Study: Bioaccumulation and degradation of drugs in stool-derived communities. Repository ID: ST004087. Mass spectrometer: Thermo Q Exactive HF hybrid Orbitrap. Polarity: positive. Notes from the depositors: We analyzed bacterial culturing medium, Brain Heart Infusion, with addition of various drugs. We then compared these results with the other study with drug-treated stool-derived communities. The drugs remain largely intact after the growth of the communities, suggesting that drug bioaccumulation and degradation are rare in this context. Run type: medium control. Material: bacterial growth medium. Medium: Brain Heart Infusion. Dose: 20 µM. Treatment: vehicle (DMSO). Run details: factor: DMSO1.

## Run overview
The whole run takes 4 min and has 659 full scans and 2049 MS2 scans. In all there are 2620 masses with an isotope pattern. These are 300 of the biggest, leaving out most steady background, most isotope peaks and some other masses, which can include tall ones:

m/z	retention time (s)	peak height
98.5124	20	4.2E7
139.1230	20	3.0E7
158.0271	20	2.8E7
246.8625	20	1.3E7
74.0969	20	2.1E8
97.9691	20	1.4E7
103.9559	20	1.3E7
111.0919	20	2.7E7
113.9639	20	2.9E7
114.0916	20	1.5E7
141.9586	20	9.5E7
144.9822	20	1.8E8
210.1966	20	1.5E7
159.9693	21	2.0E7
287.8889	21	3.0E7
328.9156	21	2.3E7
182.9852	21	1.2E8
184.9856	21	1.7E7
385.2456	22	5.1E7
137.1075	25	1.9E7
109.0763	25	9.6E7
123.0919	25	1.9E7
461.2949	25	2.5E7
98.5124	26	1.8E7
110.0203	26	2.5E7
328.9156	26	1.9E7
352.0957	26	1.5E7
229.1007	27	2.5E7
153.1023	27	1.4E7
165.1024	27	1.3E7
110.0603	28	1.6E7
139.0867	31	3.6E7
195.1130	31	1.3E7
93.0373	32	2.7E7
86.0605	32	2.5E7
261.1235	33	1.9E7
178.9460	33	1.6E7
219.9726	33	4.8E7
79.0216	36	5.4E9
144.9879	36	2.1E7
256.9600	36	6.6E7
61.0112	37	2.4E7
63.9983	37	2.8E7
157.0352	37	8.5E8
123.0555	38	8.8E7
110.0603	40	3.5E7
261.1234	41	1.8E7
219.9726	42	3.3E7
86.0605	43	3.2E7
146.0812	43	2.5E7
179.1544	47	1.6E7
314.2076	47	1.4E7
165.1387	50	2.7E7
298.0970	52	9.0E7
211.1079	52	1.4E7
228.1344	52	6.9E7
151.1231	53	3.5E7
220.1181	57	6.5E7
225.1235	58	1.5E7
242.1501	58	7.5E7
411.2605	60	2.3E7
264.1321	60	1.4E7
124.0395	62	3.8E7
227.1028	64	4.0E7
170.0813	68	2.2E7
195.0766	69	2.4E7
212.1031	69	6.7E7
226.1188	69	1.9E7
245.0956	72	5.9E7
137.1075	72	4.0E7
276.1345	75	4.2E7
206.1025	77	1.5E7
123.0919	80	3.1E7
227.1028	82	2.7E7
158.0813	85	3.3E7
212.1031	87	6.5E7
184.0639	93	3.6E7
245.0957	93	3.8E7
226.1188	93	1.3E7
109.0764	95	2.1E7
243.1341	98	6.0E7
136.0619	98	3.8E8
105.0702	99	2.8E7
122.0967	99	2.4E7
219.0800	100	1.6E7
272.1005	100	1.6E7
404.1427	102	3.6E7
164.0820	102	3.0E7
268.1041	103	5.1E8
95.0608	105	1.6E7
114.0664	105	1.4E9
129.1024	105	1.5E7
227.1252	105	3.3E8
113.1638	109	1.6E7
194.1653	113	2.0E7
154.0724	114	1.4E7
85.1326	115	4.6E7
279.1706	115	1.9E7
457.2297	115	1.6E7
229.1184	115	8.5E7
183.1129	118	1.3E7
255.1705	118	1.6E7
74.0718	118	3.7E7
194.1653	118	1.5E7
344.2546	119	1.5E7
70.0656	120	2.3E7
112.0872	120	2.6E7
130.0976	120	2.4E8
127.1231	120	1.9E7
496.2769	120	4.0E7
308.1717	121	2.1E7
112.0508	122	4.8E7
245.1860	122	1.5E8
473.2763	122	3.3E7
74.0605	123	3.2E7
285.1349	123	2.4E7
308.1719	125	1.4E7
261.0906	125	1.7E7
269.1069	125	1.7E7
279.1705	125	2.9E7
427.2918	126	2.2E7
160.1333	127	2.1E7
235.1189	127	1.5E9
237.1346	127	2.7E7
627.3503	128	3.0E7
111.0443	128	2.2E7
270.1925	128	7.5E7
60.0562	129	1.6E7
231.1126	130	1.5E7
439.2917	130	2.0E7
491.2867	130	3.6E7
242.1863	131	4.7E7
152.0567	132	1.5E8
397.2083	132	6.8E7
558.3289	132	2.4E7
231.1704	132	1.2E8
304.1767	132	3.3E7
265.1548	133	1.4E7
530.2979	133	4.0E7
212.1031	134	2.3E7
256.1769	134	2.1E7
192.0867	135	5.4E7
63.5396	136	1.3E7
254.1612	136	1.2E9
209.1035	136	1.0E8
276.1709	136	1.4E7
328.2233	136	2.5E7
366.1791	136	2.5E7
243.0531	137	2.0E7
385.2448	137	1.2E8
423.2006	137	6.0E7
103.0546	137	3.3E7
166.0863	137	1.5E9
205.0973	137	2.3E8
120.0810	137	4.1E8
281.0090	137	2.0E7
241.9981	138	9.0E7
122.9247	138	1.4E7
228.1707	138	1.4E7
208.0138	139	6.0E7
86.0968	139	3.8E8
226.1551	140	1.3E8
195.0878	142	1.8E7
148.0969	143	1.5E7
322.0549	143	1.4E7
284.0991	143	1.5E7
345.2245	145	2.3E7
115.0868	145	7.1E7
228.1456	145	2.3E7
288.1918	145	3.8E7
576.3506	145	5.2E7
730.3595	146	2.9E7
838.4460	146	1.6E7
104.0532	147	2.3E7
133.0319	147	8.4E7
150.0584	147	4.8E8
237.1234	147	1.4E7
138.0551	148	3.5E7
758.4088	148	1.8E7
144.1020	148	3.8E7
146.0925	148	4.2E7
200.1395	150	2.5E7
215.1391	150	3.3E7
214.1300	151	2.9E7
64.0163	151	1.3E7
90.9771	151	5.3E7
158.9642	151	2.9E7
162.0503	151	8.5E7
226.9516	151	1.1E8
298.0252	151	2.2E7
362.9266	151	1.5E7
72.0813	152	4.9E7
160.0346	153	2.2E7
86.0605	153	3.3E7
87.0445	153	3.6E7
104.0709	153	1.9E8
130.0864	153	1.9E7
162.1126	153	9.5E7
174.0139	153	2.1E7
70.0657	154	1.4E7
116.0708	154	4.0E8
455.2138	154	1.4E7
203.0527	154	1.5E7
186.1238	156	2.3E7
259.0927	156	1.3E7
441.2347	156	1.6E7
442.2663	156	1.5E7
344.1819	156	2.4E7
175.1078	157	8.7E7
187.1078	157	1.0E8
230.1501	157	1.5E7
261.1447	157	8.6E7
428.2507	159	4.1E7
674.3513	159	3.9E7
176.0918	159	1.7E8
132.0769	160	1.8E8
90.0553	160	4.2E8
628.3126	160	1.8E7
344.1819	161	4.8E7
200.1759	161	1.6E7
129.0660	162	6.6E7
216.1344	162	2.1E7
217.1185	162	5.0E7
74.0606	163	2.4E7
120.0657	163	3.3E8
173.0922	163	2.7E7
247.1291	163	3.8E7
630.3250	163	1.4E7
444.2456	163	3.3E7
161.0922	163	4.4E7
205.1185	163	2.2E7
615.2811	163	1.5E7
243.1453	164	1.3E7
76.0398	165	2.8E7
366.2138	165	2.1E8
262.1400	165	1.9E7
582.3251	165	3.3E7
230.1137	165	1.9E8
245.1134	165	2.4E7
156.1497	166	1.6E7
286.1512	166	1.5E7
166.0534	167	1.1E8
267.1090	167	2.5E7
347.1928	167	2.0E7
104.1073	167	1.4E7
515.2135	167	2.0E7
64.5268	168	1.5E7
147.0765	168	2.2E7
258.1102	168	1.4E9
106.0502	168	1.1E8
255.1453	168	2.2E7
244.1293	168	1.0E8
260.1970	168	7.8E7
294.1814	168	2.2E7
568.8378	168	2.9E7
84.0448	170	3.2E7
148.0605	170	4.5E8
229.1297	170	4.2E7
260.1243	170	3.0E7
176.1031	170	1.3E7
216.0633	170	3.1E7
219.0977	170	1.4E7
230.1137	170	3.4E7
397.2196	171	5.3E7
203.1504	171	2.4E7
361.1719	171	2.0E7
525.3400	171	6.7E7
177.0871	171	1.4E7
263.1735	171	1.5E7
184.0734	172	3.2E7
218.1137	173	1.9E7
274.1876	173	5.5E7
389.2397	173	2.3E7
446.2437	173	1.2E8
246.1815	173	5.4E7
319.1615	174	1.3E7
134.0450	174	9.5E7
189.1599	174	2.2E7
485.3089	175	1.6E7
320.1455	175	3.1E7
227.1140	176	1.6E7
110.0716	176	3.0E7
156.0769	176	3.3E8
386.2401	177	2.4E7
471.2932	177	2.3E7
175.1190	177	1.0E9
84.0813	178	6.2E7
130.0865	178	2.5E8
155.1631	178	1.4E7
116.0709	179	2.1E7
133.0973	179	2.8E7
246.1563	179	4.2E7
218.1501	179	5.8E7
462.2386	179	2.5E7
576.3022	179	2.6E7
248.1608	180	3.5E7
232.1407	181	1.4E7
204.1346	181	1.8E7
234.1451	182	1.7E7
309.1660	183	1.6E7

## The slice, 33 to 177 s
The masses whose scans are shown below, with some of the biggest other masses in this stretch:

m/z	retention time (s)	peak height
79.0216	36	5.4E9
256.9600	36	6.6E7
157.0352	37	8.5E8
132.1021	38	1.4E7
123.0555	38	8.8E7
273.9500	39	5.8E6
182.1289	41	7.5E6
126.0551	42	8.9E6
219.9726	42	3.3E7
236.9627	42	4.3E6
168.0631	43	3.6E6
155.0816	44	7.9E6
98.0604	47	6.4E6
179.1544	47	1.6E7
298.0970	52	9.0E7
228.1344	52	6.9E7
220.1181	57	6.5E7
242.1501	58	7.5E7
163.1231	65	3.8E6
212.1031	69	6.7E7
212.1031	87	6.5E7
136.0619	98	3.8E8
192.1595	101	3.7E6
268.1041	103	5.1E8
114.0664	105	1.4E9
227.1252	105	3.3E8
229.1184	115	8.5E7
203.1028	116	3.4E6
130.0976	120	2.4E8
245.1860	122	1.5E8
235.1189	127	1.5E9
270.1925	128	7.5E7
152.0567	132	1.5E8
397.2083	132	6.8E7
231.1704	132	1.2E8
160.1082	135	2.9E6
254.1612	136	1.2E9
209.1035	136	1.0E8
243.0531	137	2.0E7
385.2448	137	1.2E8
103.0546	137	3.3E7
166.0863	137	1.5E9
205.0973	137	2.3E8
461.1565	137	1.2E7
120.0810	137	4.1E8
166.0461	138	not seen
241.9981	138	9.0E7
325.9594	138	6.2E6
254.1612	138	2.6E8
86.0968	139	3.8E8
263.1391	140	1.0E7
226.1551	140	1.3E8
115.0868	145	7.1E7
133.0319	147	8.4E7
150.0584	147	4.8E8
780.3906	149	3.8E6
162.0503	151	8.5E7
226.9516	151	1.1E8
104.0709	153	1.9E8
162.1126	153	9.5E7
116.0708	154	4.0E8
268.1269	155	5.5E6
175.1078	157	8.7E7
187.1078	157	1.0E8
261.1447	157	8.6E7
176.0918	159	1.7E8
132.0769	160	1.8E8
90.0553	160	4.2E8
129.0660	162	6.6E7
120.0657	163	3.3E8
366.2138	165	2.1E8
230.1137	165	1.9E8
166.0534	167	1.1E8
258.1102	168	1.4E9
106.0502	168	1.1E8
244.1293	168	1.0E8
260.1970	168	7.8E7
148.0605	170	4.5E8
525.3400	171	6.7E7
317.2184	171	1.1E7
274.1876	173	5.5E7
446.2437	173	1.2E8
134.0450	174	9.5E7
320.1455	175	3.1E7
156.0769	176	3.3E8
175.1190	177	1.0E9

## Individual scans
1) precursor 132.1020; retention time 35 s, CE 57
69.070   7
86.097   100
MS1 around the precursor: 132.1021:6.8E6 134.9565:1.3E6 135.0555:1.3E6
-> [M+H]+ of C6H13NO2; a weak lead is Isoleucine, CCC(C)C(N)C(=O)O or something close to it. (p = 0.53). Class: Carboxylic acids and derivatives.
Peak assignments:
- m/z 69.070 C5H9+ (loss of CH5NO2)
- m/z 86.097 C5H12N+ (loss of CH2O2)

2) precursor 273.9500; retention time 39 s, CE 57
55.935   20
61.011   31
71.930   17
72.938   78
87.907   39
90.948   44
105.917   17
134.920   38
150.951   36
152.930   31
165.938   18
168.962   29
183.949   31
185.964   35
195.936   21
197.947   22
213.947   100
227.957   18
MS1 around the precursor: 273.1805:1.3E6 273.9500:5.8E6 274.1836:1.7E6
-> Reads as inorganic or metal-containing ion. (p = 0.80)

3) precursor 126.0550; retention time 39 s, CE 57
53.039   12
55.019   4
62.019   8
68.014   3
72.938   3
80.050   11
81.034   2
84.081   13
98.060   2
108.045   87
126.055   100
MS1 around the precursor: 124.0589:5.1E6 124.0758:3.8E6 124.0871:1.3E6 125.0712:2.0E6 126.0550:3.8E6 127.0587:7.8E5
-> Neutral formula C6H7NO2 ([M+H]+); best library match 6-(hydroxymethyl)pyridin-3-ol, SMILES OCc1ccc(O)cn1. The spectrum does not separate it from 3-Hydroxypyridine-2-methanol (OCc1ncccc1O).
Peak assignments:
- m/z 53.039 C4H5+ (loss of C2H3NO2)
- m/z 55.019 C3H3O+ (loss of C3H5NO)
- m/z 68.014 C3H2NO+ (loss of C3H6O)
- m/z 80.050 C5H6N+ (loss of CH2O2)
- m/z 81.034 C5H5O+ (loss of CH3NO)
- m/z 108.045 C6H6NO+ (loss of H2O)
- m/z 126.055 C6H8NO2+ (precursor)

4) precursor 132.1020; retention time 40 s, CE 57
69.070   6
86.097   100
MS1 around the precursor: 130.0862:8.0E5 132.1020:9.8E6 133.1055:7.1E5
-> [M+H]+ of C6H13NO2; a weak lead is Isoleucine, CCC(C)C(N)C(=O)O or something close to it. (p = 0.53).
Peak assignments:
- m/z 69.070 C5H9+ (loss of CH5NO2)
- m/z 86.097 C5H12N+ (loss of CH2O2)

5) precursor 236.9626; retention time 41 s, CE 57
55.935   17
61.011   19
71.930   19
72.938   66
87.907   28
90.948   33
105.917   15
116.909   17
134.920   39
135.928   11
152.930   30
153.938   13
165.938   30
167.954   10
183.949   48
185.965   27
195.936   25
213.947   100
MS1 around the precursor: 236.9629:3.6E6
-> Reads as inorganic or metal-containing ion. (p = 0.80)

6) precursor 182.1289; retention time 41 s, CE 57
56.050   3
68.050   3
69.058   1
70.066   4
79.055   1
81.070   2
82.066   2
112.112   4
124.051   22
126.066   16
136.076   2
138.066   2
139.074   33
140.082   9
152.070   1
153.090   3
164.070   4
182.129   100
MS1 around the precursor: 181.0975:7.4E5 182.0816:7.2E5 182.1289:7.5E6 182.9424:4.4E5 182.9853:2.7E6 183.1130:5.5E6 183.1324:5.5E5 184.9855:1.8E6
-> Likely formula C9H15N3O ([M+H]+, ion C9H16N3O+). (p = 0.89).
Peak assignments:
- m/z 56.050 C3H6N+
- m/z 68.050 C4H6N+
- m/z 70.066 C4H8N+
- m/z 81.070 C6H9+
- m/z 82.066 C5H8N+
- m/z 112.112 C7H14N+ (loss of C2H2N2O)
- m/z 124.051 C5H6N3O+ (loss of C4H10)
- m/z 126.066 C5H8N3O+ (loss of C4H8)
- m/z 136.076 C8H10NO+ (loss of CH6N2)
- m/z 138.066 C6H8N3O+ (loss of C3H8)
- m/z 139.074 C6H9N3O+•
- m/z 140.082 C6H10N3O+ (loss of C3H6)
- m/z 182.129 C9H16N3O+ (precursor)

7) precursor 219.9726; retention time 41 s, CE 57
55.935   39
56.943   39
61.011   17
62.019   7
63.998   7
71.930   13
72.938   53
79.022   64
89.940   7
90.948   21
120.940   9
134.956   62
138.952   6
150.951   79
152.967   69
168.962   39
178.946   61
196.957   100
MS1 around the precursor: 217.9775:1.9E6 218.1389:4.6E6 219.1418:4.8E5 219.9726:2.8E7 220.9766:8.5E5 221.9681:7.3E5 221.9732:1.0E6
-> Reads as inorganic or metal-containing ion. (p = 0.80)

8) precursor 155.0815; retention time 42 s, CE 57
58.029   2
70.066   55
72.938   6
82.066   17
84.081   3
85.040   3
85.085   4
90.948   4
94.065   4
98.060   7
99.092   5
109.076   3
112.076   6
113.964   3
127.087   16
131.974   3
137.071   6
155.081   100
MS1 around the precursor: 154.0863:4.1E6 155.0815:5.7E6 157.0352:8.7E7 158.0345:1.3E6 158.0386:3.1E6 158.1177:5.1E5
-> [M+H]+ of C7H10N2O2; probably Cyclo-prolylglycine, O=C1NCC(=O)N2CCCC12 or a near isomer. (p = 0.79).
Peak assignments:
- m/z 70.066 C4H8N+ (loss of C3H3NO2)
- m/z 82.066 C5H8N+ (loss of C2H3NO2)
- m/z 84.081 C5H10N+ (loss of C2HNO2)
- m/z 85.040 C3H5N2O+ (loss of C4H6O)
- m/z 94.065 C6H8N+ (loss of CH3NO2)
- m/z 98.060 C5H8NO+ (loss of C2H3NO)
- m/z 99.092 C5H11N2+ (loss of C2O2)
- m/z 109.076 C6H9N2+ (loss of CH2O2)
- m/z 112.076 C6H10NO+ (loss of HNCO)
- m/z 127.087 C6H11N2O+ (loss of CO)
- m/z 137.071 C7H9N2O+ (loss of H2O)
- m/z 155.081 C7H11N2O2+ (precursor)

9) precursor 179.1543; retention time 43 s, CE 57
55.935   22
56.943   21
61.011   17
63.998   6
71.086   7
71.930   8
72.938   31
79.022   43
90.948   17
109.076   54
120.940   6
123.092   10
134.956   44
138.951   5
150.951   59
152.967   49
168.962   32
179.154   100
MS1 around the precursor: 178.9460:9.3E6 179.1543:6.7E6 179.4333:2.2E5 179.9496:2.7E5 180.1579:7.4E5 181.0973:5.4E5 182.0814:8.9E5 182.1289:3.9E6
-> Tentative composition C11H19N2+. Much of the strong signal is not assigned to this ion. The spectrum may be mixed.

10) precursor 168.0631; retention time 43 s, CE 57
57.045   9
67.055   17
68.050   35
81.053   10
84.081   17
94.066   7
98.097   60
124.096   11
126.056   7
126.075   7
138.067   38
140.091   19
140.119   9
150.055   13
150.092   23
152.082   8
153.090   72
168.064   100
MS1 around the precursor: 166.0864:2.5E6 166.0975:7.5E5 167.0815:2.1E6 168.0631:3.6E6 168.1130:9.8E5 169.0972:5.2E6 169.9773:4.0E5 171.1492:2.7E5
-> Low-mass fragments fit 138.067 C6H8N3O+, 126.056 C6H8NO2+, 84.081 C5H10N+, 68.050 C4H6N+, 67.055 C5H7+. Commonly read as 84.081 (lysine or pipecolate immonium), though other structures fit. Formula: undetermined. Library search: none.

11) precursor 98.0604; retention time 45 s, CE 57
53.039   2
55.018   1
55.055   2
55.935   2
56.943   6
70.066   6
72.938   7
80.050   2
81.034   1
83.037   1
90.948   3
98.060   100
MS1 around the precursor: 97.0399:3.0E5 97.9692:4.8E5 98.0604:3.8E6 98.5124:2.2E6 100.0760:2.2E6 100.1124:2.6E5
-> The ion is C5H8NO+.

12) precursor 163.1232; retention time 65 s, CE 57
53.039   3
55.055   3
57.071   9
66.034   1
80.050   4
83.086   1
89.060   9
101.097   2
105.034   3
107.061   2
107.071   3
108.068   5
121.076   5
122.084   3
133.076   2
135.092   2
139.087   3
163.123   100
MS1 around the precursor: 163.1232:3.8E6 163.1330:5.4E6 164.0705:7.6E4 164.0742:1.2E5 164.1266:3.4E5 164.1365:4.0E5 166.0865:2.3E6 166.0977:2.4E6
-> The ion is C10H15N2+. (p = 0.94). Class: Diazines.
Possible structures for C10H14N2 [M+H]+ (probability):
- CC(C)=Cc1nc(C)cnc1C (in silico) (5%)
- 3,5-dimethyl-2-(2-methylprop-1-enyl)pyrazine, CC(C)=Cc1ncc(C)nc1C (4%)
- CC(C)=Cc1cnc(C)c(C)n1 (in silico) (3%)
- other (88%)
Peak assignments:
- m/z 53.039 C4H5+
- m/z 55.055 C4H7+
- m/z 57.071 C4H9+
- m/z 66.034 C4H4N+ (loss of C6H11N)
- m/z 80.050 C5H6N+ (loss of C5H9N)
- m/z 83.086 C6H11+ (loss of C4H4N2)
- m/z 107.061 C6H7N2+ (loss of C4H8)
- m/z 108.068 C6H8N2+•
- m/z 121.076 C7H9N2+ (loss of C3H6)
- m/z 122.084 C7H10N2+•
- m/z 133.076 C8H9N2+ (loss of C2H6)
- m/z 135.092 C8H11N2+ (loss of C2H4)
- m/z 163.123 C10H15N2+ (precursor)

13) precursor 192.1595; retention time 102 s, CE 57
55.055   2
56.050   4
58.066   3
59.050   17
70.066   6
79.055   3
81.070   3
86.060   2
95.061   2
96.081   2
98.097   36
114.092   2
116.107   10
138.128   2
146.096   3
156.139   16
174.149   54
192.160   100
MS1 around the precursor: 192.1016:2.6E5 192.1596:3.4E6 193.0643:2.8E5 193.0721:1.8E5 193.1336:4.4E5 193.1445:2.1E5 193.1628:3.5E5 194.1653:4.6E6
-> [M+H]+ of Triisopropanolamine (C9H21NO3); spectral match. CC(O)CN(CC(C)O)CC(C)O.
Peak assignments:
- m/z 55.055 C4H7+
- m/z 56.050 C3H6N+
- m/z 58.066 C3H8N+
- m/z 59.050 C3H7O+
- m/z 70.066 C4H8N+
- m/z 79.055 C6H7+
- m/z 81.070 C6H9+
- m/z 96.081 C6H10N+
- m/z 98.097 C6H12N+
- m/z 114.092 C6H12NO+
- m/z 116.107 C6H14NO+ (loss of C3H8O2)
- m/z 138.128 C9H16N+ (loss of 3 H2O)
- m/z 156.139 C9H18NO+ (loss of 2 H2O)
- m/z 174.149 C9H20NO2+ (loss of H2O)
- m/z 192.160 C9H22NO3+ (precursor)

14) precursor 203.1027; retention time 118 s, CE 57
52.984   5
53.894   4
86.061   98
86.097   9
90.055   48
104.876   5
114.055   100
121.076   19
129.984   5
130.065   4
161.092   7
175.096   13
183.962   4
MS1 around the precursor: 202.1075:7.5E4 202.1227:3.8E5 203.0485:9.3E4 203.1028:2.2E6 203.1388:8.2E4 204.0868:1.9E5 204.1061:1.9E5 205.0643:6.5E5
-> Likely formula C8H14N2O4 ([M+H]+, ion C8H15N2O4+). (p = 0.97).
Possible structures for C8H14N2O4 [M+H]+ (probability):
- 2-[[(2S)-2-acetamidopropanoyl]amino]propanoic acid, CC(=O)NC(C)C(=O)NC(C)C(=O)O (51%)
- other (49%)
Peak assignments:
- m/z 86.061 C4H8NO+
- m/z 86.097 C5H12N+
- m/z 90.055 C3H8NO2+
- m/z 114.055 C5H8NO2+ (loss of C3H7NO2)
- m/z 121.076 C7H9N2+
- m/z 161.092 C6H13N2O3+ (loss of C2H2O)

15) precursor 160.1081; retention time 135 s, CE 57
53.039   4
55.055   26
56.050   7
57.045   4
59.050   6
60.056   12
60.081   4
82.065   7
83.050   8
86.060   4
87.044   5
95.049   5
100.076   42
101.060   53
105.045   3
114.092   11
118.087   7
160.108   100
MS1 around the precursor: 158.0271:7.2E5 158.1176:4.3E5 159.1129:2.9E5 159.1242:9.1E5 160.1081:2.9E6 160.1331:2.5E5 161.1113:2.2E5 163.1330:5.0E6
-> Likely formula C6H13N3O2 ([M+H]+, ion C6H14N3O2+). (p = 0.97).
Possible structures for C6H13N3O2 [M+H]+ (probability):
- delta-guanidinovaleric acid, N=C(N)NCCCCC(=O)O (31%)
- other (69%)
Peak assignments:
- m/z 53.039 C4H5+
- m/z 55.055 C4H7+
- m/z 56.050 C3H6N+
- m/z 57.045 C2H5N2+
- m/z 59.050 C3H7O+
- m/z 60.081 C3H10N+
- m/z 82.065 C5H8N+ (loss of CH6N2O2)
- m/z 83.050 C5H7O+ (loss of CH7N3O)
- m/z 86.060 C4H8NO+ (loss of C2H6N2O)
- m/z 87.044 C4H7O2+ (loss of C2H7N3)
- m/z 100.076 C5H10NO+ (loss of CH4N2O)
- m/z 101.060 C5H9O2+ (loss of CH5N3)
- m/z 118.087 C5H12NO2+ (loss of CH2N2)
- m/z 160.108 C6H14N3O2+ (precursor)

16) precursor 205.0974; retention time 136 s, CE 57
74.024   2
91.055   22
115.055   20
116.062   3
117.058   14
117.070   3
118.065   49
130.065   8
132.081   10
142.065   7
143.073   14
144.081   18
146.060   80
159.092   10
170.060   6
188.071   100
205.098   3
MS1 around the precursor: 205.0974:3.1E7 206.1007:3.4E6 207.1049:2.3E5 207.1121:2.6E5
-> C11H12N2O2, seen as [M+H]+. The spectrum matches Tryptophan, NC(Cc1c[nH]c2ccccc12)C(=O)O (MSI level 2).
Peak assignments:
- m/z 74.024 C2H4NO2+
- m/z 91.055 C7H7+
- m/z 115.055 C9H7+ (loss of C2H6N2O2)
- m/z 117.058 C8H7N+•
- m/z 117.070 C9H9+ (loss of C2H4N2O2)
- m/z 118.065 C8H8N+ (loss of C3H5NO2)
- m/z 130.065 C9H8N+ indolylmethyl (quinolinium)
- m/z 132.081 C9H10N+ (loss of C2H3NO2)
- m/z 142.065 C10H8N+ (loss of CH5NO2)
- m/z 143.073 C10H9N+•
- m/z 144.081 C10H10N+ (loss of CH3NO2)
- m/z 146.060 C9H8NO+ (loss of C2H5NO)
- m/z 159.092 C10H11N2+ tryptophan immonium
- m/z 170.060 C11H8NO+ (loss of H2O + NH3)
- m/z 188.071 C11H10NO2+ (loss of NH3)
- m/z 205.098 C11H13N2O2+ (precursor)

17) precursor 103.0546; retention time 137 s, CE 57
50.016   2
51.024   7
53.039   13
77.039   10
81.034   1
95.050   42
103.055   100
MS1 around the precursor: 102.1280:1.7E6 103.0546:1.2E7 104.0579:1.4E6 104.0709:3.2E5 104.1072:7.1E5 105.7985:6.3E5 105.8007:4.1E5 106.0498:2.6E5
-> The ion is C8H7+.

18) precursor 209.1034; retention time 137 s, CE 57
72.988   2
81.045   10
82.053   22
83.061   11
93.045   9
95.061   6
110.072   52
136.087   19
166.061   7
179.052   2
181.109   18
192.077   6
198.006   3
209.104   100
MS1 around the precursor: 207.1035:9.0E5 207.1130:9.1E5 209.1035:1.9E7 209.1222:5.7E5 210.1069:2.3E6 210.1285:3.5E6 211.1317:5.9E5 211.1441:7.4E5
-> Likely formula C9H12N4O2 ([M+H]+, ion C9H13N4O2+). (p = 0.95).
Possible structures for C9H12N4O2 [M+H]+ (probability):
- 3-(1H-imidazol-5-ylmethyl)-6-methylpiperazine-2,5-dione, CC1NC(=O)C(Cc2cnc[nH]2)NC1=O (in silico) (15%)
- CC1N=C(C(N)Cc2cnc[nH]2)OC1=O (in silico) (3%)
- other (82%)
Peak assignments:
- m/z 81.045 C4H5N2+
- m/z 83.061 C4H7N2+
- m/z 93.045 C5H5N2+
- m/z 95.061 C5H7N2+
- m/z 110.072 C5H8N3+ (loss of C4H5NO2)
- m/z 136.087 C7H10N3+ (loss of C2H3NO2)
- m/z 166.061 C7H8N3O2+ (loss of C2H5N)
- m/z 181.109 C8H13N4O+ (loss of CO)
- m/z 192.077 C9H10N3O2+ (loss of NH3)
- m/z 209.104 C9H13N4O2+ (precursor)

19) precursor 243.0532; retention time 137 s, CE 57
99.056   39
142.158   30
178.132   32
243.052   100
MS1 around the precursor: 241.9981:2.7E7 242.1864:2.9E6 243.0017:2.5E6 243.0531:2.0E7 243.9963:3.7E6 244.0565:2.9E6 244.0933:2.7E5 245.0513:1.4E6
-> Elutes with scan 16, and together they fit one molecule, C11H12N2O2, as [M+H]+ there and [M+K]+ here. So this ion is probably C11H12KN2O2+.

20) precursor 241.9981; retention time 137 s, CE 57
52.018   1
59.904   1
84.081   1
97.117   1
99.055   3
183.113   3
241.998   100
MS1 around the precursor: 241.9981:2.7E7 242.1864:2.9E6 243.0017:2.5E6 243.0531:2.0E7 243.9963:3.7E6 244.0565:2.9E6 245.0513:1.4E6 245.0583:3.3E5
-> Formula: undetermined. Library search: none.

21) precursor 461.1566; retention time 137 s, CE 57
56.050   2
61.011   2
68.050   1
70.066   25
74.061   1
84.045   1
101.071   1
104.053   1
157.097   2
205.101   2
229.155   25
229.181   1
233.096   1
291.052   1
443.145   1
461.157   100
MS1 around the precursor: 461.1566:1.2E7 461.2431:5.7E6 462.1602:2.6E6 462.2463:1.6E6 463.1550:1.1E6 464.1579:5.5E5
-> Tentative formulas, best first: C23H29N2O4S2+, score 0.79; C15H25N8O7S+, score 0.09. The first would be C23H28N2O4S2 as [M+H]+. Assuming C23H29N2O4S2+: assigned product ions: 229.155 C11H21N2O3+, 205.101 C8H17N2O2S+, 157.097 C7H13N2O2+, 74.061 C3H8NO+, 70.066 C4H8N+, 61.011 C2H5S+, 56.050 C3H6N+. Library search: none.

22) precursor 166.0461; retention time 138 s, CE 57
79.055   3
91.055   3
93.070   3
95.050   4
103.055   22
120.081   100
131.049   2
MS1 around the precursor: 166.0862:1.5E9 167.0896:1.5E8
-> Low-mass fragments fit 103.055 C8H7+. Formula: undetermined. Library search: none. The spectrum may be mixed.

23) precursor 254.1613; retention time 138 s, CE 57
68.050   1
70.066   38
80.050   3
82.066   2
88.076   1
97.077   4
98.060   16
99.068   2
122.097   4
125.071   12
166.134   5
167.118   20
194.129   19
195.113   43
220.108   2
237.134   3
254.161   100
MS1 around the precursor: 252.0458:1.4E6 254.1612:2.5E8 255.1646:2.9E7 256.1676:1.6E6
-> [M+H]+ of C11H19N5O2; a weak lead is Verpacamide A, NC(N)=NCCCC1NC(=O)C2CCCN2C1=O or something close to it. (p = 0.68).
Peak assignments:
- m/z 70.066 C4H8N+
- m/z 80.050 C5H6N+
- m/z 97.077 C5H9N2+
- m/z 98.060 C5H8NO+
- m/z 122.097 C8H12N+
- m/z 125.071 C6H9N2O+
- m/z 166.134 C9H16N3+ (loss of C2H4N2O2)
- m/z 167.118 C9H15N2O+ (loss of C2H5N3O)
- m/z 194.129 C10H16N3O+ (loss of CH4N2O)
- m/z 195.113 C10H15N2O2+ (loss of CH5N3)
- m/z 254.161 C11H20N5O2+ (precursor)

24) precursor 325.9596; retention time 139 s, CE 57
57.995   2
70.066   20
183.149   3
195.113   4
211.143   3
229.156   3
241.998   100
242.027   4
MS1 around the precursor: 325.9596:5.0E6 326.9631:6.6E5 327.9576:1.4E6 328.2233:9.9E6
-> Low-mass fragments fit 70.066 C4H8N+. Commonly read as 70.066 (proline immonium), though other structures fit. Tentative formulas, best first: C6H11KNO8P2+, score 0.09. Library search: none.

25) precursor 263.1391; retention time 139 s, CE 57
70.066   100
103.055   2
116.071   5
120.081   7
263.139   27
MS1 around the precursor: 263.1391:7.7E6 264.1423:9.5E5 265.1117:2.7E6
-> [M+H]+ of C14H18N2O3; a weak lead is Prolylyphenylalanine, O=C(O)C(Cc1ccccc1)NC(=O)C1CCCN1 or something close to it. (p = 0.58).
Peak assignments:
- m/z 70.066 C4H8N+
- m/z 116.071 C5H10NO2+
- m/z 120.081 C8H10N+
- m/z 263.139 C14H19N2O3+ (precursor)

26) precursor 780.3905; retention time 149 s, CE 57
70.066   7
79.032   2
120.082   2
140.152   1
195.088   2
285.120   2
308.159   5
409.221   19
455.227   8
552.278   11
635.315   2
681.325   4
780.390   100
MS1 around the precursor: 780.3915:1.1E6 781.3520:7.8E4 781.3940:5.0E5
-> Likely formula C37H55N7O10 ([M+Na]+, ion C37H55N7NaO10+). (p = 0.92). Class: Carboxylic acids and derivatives.
Peak assignments:
- m/z 70.066 C4H8N+
- m/z 120.082 C8H10N+
- m/z 195.088 C8H11N4O2+
- m/z 285.120 C11H17N4O5+
- m/z 780.390 C37H55N7NaO10+ (precursor)

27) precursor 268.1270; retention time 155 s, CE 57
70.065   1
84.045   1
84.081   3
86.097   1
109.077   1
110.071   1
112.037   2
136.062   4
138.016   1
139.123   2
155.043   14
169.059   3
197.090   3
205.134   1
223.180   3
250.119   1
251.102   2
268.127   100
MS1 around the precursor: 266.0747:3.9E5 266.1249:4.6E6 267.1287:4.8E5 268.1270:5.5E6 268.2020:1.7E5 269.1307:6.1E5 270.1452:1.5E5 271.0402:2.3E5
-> Likely formula C10H19N3O4 ([M+Na]+, ion C10H19N3NaO4+). (p = 0.93). Class: Carboxylic acids and derivatives. This ion alone may not settle the call.
Peak assignments:
- m/z 70.065 C4H8N+
- m/z 84.045 C4H6NO+
- m/z 84.081 C5H10N+
- m/z 86.097 C5H12N+
- m/z 109.077 C6H9N2+
- m/z 110.071 C5H8N3+
- m/z 112.037 C3H7NNaO2+
- m/z 136.062 C4H10NO4+
- m/z 138.016 C4H5NNaO3+
- m/z 139.123 C8H15N2+
- m/z 155.043 C4H8N2NaO3+
- m/z 169.059 C5H10N2NaO3+ (loss of C5H9NO)
- m/z 197.090 C7H14N2NaO3+ (loss of C3H5NO)
- m/z 268.127 C10H19N3NaO4+ (precursor)

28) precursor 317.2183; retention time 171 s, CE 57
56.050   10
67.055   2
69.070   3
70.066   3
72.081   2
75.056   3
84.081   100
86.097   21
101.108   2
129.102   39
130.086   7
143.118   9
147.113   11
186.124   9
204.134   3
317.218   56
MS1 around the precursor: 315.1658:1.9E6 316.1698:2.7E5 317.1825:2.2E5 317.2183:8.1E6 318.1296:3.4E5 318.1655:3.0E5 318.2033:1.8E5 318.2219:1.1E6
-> Likely formula C14H28N4O4 ([M+H]+, ion C14H29N4O4+). (p = 0.96).
Peak assignments:
- m/z 56.050 C3H6N+
- m/z 84.081 C5H10N+
- m/z 86.097 C5H12N+
- m/z 129.102 C6H13N2O+
- m/z 130.086 C6H12NO2+
- m/z 143.118 C7H15N2O+
- m/z 147.113 C6H15N2O2+
- m/z 186.124 C8H16N3O2+
- m/z 317.218 C14H29N4O4+ (precursor)

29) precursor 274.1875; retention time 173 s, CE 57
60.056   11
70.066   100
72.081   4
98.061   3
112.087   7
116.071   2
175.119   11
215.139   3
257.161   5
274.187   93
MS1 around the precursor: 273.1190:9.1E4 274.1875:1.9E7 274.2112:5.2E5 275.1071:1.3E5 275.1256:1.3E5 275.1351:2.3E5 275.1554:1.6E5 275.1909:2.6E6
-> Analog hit: 2-(2-amino-5-carbamimidamidopentanamido)-3-methylpentanoic acid | CCC(C)C(NC(=O)C(N)CCCN=C(N)N)C(=O)O | [M+H]+ | delta -14.0157 | -CH2. That gives C11H23N5O3 ([M+H]+). Likely change: one CH2 fewer (demethylated form or lower homolog). The link is tentative.
Peak assignments:
- m/z 70.066 C4H8N+
- m/z 72.081 C4H10N+
- m/z 98.061 C5H8NO+
- m/z 112.087 C5H10N3+
- m/z 116.071 C5H10NO2+
- m/z 175.119 C6H15N4O2+ (loss of C5H9NO)
- m/z 215.139 C10H19N2O3+ (loss of CH5N3)
- m/z 257.161 C11H21N4O3+ (loss of NH3)
- m/z 274.187 C11H24N5O3+ (precursor)

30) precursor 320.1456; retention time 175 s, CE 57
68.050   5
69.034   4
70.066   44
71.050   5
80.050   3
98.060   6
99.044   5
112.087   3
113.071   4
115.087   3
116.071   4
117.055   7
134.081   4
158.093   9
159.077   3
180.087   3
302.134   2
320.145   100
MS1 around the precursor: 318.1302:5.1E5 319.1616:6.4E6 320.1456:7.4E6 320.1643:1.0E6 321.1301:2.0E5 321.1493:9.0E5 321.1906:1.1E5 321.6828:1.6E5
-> Likely formula C12H21N3O7 ([M+H]+, ion C12H22N3O7+). (p = 0.83). Class: Carboxylic acids and derivatives.
Peak assignments:
- m/z 68.050 C4H6N+
- m/z 69.034 C4H5O+
- m/z 70.066 C4H8N+
- m/z 71.050 C4H7O+
- m/z 80.050 C5H6N+
- m/z 98.060 C5H8NO+
- m/z 99.044 C5H7O2+
- m/z 112.087 C5H10N3+
- m/z 113.071 C5H9N2O+
- m/z 115.087 C5H11N2O+
- m/z 116.071 C5H10NO2+
- m/z 117.055 C5H9O3+
- m/z 134.081 C5H12NO3+
- m/z 158.093 C6H12N3O2+
- m/z 159.077 C6H11N2O3+
- m/z 180.087 C6H14NO5+
- m/z 320.145 C12H22N3O7+ (precursor)

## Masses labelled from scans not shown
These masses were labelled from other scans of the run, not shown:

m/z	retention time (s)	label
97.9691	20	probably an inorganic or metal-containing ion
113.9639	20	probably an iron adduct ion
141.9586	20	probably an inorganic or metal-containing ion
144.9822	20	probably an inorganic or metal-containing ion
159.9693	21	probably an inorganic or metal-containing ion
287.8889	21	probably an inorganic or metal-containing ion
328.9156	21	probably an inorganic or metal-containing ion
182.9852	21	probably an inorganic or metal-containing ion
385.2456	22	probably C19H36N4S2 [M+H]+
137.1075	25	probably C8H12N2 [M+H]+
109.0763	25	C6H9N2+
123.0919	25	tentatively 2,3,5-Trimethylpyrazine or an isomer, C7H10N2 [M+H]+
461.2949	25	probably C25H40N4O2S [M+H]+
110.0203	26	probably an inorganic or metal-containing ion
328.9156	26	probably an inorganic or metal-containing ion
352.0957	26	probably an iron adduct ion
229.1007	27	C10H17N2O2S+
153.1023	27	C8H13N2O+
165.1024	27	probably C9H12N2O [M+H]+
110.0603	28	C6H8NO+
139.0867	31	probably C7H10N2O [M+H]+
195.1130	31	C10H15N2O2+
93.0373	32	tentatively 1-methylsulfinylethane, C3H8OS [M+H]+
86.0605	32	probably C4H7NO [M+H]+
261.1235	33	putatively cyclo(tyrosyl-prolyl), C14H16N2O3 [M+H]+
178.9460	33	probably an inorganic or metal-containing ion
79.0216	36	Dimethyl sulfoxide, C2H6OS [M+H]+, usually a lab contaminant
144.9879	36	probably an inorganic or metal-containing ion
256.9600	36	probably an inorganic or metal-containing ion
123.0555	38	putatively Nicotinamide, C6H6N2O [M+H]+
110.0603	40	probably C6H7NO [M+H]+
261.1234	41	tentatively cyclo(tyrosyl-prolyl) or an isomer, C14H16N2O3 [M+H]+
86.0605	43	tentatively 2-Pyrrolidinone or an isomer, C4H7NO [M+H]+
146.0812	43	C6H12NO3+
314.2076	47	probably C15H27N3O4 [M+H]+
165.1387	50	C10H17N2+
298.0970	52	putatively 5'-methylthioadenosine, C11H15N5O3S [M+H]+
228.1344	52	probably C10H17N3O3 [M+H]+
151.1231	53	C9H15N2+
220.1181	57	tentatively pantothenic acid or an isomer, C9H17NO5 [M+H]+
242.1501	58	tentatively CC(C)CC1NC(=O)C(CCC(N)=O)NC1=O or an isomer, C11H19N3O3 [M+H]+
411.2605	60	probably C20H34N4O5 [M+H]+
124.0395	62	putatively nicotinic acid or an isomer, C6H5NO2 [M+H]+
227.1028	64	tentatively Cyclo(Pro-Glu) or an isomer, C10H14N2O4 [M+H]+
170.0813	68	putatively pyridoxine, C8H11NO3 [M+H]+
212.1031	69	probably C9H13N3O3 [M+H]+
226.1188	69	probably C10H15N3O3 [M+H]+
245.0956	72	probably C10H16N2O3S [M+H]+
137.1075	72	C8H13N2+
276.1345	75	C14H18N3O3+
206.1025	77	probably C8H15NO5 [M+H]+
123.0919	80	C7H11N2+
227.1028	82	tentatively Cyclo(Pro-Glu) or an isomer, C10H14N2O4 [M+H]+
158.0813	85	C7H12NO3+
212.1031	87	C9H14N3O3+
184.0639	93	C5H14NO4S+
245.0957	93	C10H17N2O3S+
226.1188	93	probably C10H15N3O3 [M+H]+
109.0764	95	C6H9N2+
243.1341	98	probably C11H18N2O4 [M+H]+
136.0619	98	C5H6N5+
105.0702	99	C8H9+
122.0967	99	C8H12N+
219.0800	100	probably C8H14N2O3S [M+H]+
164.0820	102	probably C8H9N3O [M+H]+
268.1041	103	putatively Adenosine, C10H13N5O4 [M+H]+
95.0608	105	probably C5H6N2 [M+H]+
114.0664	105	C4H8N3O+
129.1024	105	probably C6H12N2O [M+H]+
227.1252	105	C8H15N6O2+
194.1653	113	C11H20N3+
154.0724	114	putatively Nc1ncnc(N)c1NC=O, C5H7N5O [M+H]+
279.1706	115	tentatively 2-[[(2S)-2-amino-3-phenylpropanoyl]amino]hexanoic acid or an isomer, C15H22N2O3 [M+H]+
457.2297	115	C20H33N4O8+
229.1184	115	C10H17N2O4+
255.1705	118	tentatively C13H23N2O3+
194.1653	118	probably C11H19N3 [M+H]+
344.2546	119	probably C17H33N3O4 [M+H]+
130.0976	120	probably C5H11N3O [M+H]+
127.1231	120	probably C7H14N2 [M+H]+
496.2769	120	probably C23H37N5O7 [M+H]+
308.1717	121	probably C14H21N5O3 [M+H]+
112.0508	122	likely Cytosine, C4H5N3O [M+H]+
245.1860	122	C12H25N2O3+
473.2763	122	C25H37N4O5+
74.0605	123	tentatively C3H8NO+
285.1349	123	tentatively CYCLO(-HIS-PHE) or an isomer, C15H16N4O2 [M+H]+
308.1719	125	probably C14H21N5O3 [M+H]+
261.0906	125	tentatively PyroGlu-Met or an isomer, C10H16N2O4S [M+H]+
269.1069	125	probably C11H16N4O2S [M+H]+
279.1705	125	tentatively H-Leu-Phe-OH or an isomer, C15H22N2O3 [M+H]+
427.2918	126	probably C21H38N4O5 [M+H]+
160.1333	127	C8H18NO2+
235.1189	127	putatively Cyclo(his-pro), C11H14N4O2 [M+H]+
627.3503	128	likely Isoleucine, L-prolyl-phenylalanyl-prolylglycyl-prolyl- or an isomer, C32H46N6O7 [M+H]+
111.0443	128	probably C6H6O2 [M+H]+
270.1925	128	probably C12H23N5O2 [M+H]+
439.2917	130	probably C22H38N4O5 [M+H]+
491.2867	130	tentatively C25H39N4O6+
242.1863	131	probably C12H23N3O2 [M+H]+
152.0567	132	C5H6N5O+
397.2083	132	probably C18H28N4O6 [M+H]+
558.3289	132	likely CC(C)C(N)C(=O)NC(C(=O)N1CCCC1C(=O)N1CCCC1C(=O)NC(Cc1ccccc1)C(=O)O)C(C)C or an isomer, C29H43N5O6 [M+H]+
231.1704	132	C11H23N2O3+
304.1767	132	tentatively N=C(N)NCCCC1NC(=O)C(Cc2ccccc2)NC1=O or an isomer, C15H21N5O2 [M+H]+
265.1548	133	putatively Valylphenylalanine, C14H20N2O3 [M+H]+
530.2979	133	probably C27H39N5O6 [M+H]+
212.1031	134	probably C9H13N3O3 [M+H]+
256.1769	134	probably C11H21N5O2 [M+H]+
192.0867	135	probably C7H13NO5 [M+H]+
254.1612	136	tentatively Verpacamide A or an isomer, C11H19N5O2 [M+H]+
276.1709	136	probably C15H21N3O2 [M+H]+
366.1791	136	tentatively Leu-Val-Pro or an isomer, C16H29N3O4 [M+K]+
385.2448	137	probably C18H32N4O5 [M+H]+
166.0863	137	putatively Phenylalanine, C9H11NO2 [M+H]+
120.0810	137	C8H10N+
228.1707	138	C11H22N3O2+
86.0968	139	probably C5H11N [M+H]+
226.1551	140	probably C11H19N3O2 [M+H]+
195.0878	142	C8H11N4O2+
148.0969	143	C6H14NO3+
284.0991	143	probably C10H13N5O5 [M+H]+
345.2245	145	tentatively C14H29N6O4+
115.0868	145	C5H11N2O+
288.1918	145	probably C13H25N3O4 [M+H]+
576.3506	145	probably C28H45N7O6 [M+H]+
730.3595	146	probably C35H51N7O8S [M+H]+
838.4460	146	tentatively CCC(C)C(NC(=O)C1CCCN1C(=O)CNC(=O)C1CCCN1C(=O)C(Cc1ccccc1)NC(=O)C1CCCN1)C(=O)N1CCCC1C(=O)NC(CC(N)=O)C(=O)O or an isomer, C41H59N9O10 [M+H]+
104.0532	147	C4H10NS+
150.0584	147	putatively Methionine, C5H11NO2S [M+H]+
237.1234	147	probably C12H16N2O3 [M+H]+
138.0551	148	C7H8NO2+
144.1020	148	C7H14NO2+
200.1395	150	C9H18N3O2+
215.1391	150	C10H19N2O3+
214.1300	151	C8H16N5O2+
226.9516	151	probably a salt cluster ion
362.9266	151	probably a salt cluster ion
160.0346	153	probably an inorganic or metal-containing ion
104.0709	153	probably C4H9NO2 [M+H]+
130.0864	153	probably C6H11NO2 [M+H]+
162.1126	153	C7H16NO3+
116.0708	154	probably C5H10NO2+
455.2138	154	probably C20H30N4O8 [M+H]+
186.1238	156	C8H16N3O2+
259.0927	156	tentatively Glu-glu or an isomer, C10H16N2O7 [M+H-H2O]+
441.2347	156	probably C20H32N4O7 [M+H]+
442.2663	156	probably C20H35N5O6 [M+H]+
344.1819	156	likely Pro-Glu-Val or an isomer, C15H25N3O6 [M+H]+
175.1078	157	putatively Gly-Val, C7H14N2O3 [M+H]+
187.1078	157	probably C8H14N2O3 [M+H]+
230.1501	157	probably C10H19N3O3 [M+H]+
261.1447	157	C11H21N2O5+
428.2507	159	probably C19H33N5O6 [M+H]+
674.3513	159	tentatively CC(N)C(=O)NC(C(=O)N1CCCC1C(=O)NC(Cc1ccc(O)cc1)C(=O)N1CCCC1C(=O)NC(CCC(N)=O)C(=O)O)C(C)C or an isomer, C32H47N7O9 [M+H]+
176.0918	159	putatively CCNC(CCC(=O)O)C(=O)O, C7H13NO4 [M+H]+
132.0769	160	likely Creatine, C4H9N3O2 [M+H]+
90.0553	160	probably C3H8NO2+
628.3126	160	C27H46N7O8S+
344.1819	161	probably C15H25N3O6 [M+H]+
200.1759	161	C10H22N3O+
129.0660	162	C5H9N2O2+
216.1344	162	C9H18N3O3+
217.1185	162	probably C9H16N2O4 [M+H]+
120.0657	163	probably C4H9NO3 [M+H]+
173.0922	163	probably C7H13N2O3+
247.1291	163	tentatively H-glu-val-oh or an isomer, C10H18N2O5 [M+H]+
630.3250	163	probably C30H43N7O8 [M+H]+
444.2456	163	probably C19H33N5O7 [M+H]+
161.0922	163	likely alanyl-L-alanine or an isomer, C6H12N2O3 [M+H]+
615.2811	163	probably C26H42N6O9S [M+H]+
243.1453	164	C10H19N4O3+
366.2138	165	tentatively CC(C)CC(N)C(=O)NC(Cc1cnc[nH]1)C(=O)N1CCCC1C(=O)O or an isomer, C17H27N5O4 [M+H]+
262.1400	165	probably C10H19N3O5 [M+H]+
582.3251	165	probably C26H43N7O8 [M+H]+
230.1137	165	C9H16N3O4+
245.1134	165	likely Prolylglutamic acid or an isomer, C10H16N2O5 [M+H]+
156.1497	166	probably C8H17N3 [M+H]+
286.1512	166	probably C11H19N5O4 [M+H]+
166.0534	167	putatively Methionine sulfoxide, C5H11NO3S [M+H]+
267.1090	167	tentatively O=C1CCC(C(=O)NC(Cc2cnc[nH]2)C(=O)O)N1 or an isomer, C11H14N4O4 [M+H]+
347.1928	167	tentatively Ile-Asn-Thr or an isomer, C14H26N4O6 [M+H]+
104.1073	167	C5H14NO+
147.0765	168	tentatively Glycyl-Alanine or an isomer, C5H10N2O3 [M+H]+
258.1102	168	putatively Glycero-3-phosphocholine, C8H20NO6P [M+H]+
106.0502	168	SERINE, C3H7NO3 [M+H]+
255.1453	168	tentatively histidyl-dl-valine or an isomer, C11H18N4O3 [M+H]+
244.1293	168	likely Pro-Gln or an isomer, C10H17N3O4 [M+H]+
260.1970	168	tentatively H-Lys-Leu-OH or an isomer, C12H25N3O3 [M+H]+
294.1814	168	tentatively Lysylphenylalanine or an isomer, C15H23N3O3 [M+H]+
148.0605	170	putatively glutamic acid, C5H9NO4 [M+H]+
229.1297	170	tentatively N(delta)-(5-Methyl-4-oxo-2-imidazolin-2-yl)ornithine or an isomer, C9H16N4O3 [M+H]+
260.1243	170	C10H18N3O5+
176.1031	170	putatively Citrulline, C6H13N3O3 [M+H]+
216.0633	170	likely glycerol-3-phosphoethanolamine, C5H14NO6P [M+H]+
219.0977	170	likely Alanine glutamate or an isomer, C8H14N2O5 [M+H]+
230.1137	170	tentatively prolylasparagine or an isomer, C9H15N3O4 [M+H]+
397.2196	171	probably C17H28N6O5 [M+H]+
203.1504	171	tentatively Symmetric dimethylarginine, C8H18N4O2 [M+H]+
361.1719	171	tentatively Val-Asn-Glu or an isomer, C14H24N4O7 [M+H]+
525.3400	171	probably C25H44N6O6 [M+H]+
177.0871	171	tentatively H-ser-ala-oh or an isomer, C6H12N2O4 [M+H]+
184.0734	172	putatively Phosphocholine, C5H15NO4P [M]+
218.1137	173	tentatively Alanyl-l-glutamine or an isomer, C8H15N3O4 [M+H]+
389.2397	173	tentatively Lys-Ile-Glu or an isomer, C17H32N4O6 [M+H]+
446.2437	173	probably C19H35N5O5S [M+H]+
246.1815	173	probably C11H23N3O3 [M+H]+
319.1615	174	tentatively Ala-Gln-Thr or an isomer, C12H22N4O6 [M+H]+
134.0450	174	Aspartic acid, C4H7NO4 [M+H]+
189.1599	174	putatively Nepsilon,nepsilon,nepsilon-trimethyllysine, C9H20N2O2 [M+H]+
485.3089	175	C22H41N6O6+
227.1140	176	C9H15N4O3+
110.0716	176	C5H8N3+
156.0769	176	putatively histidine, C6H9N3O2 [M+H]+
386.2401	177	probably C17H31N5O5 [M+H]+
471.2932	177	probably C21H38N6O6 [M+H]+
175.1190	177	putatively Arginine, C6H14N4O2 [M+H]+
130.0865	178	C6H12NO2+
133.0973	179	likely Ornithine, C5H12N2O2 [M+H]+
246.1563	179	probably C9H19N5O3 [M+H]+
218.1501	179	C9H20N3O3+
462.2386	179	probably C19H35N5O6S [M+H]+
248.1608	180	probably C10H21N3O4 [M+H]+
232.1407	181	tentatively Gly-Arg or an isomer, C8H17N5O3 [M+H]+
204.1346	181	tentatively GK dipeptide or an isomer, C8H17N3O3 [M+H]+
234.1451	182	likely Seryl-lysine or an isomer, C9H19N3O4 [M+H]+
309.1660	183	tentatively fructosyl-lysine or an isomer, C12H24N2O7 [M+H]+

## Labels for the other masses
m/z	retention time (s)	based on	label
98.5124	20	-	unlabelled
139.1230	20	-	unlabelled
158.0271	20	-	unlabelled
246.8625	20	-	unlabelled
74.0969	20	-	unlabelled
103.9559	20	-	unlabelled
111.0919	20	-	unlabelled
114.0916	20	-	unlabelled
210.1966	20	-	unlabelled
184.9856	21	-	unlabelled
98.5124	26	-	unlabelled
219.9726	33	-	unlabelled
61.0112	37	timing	probably [M+H-H2O]+ of the molecule that gives 79.0216 (Dimethyl sulfoxide), usually a lab contaminant
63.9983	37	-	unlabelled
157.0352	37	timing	probably [2M+H]+ of the molecule that gives 79.0216 (Dimethyl sulfoxide), usually a lab contaminant
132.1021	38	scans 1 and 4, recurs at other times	tentatively Isoleucine or an isomer, C6H13NO2 [M+H]+ (perhaps background, or a peak's tail)
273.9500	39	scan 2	probably an inorganic or metal-containing ion
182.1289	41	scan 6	probably C9H15N3O [M+H]+
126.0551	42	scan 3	putatively 6-(hydroxymethyl)pyridin-3-ol or an isomer, C6H7NO2 [M+H]+
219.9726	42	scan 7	probably an inorganic or metal-containing ion
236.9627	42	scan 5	probably an inorganic or metal-containing ion
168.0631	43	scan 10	unlabelled
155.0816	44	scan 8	likely Cyclo-prolylglycine or an isomer, C7H10N2O2 [M+H]+
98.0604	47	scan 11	probably C5H8NO+
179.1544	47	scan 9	tentatively C11H19N2+ (the spectrum may be mixed)
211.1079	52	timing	probably [M+H-NH3]+ of the molecule that gives 228.1344 (C10H17N3O3)
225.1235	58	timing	probably [M+H-NH3]+ of the molecule that gives 242.1501 (tentatively CC(C)CC1NC(=O)C(CCC(N)=O)NC1=O or an isomer)
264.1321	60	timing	probably [M+Na]+ of the molecule that gives 242.1501 (tentatively CC(C)CC1NC(=O)C(CCC(N)=O)NC1=O or an isomer)
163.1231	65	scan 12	C10H15N2+
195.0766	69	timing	probably [M+H-NH3]+ of the molecule that gives 212.1031 (C9H13N3O3)
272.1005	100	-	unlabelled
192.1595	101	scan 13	putatively Triisopropanolamine, C9H21NO3 [M+H]+, usually a lab contaminant
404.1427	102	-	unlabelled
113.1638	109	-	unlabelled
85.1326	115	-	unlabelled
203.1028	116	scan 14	probably C8H14N2O4 [M+H]+
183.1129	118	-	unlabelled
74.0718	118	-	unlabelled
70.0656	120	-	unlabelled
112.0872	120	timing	probably [M+H-H2O]+ of the molecule that gives 130.0976 (C5H11N3O)
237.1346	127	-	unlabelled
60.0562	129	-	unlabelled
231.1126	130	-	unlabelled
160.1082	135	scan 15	probably C6H13N3O2 [M+H]+
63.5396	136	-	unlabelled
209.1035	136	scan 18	probably C9H12N4O2 [M+H]+
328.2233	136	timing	probably [M+H]+ of the molecule that gives 366.1791 (tentatively Leu-Val-Pro or an isomer)
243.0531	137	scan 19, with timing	probably [M+K]+ of the molecule that gives 205.0973 (putatively Tryptophan)
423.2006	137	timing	probably [M+K]+ of the molecule that gives 385.2448 (C18H32N4O5)
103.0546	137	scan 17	probably C8H7+
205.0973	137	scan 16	putatively Tryptophan, C11H12N2O2 [M+H]+
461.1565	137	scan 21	unlabelled
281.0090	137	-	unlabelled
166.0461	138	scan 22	unlabelled
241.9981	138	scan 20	unlabelled
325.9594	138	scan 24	unlabelled
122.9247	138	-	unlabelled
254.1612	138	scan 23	tentatively Verpacamide A or an isomer, C11H19N5O2 [M+H]+
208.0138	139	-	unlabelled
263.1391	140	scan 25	tentatively Prolylyphenylalanine or an isomer, C14H18N2O3 [M+H]+
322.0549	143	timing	probably [M+K]+ of the molecule that gives 284.0991 (C10H13N5O5)
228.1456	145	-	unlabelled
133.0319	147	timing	probably [M+H-NH3]+ of the molecule that gives 150.0584 (putatively Methionine)
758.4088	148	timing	probably [M+H]+ of the molecule that gives 780.3906 (C37H55N7O10)
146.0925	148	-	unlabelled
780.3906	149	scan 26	probably C37H55N7O10 [M+Na]+
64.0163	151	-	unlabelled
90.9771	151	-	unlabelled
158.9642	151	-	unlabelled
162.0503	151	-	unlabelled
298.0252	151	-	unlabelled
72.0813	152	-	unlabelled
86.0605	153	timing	probably [M+H-H2O]+ of the molecule that gives 104.0709 (C4H9NO2)
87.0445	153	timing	probably [M+H-NH3]+ of the molecule that gives 104.0709 (C4H9NO2)
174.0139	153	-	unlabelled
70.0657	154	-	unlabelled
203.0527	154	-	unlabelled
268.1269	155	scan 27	probably C10H19N3O4 [M+Na]+
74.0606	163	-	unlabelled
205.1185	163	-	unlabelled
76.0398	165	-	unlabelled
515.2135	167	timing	probably [2M+H]+ of the molecule that gives 258.1102 (putatively Glycero-3-phosphocholine)
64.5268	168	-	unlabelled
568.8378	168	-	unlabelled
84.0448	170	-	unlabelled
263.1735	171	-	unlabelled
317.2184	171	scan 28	probably C14H28N4O4 [M+H]+
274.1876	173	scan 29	probably C11H23N5O3 [M+H]+
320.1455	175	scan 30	probably C12H21N3O7 [M+H]+
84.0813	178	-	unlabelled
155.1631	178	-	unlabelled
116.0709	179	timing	probably [M+H-NH3]+ of the molecule that gives 133.0973 (likely Ornithine)
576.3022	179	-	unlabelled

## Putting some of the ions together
- At 36 s, 3 masses probably come from one molecule, Dimethyl sulfoxide (C2H6OS), usually a lab contaminant: 79.0216 [M+H]+, 61.0112 [M+H-H2O]+ and 157.0352 [2M+H]+.
- At 52 s, 2 masses probably come from one molecule, C10H17N3O3: 228.1344 [M+H]+ and 211.1079 [M+H-NH3]+.
- At 58 s, 3 masses probably come from one molecule, tentatively CC(C)CC1NC(=O)C(CCC(N)=O)NC1=O or an isomer (C11H19N3O3): 242.1501 [M+H]+, 264.1321 [M+Na]+ and 225.1235 [M+H-NH3]+.
- At 69 s, 2 masses probably come from one molecule, C9H13N3O3: 212.1031 [M+H]+ and 195.0766 [M+H-NH3]+.
- At 120 s, 2 masses probably come from one molecule, C5H11N3O: 130.0976 [M+H]+ and 112.0872 [M+H-H2O]+.
- At 136 s, 2 masses probably come from one molecule, tentatively Leu-Val-Pro or an isomer (C16H29N3O4): 366.1791 [M+K]+ and 328.2233 [M+H]+.
- At 137 s, 2 masses probably come from one molecule, C18H32N4O5: 385.2448 [M+H]+ and 423.2006 [M+K]+.
- At 137 s, 2 masses probably come from one molecule, putatively Tryptophan (C11H12N2O2): 205.0973 [M+H]+ and 243.0531 [M+K]+.
- At 143 s, 2 masses probably come from one molecule, C10H13N5O5: 284.0991 [M+H]+ and 322.0549 [M+K]+.
- At 147 s, 2 masses probably come from one molecule, putatively Methionine (C5H11NO2S): 150.0584 [M+H]+ and 133.0319 [M+H-NH3]+.
- At 149 s, 2 masses probably come from one molecule, C37H55N7O10: 780.3906 [M+Na]+ and 758.4088 [M+H]+.
- At 153 s, 3 masses probably come from one molecule, C4H9NO2: 104.0709 [M+H]+, 86.0605 [M+H-H2O]+ and 87.0445 [M+H-NH3]+.
- At 168 s, 2 masses probably come from one molecule, putatively Glycero-3-phosphocholine (C8H20NO6P): 258.1102 [M+H]+ and 515.2135 [2M+H]+.
- At 179 s, 2 masses probably come from one molecule, likely Ornithine (C5H12N2O2): 133.0973 [M+H]+ and 116.0709 [M+H-NH3]+.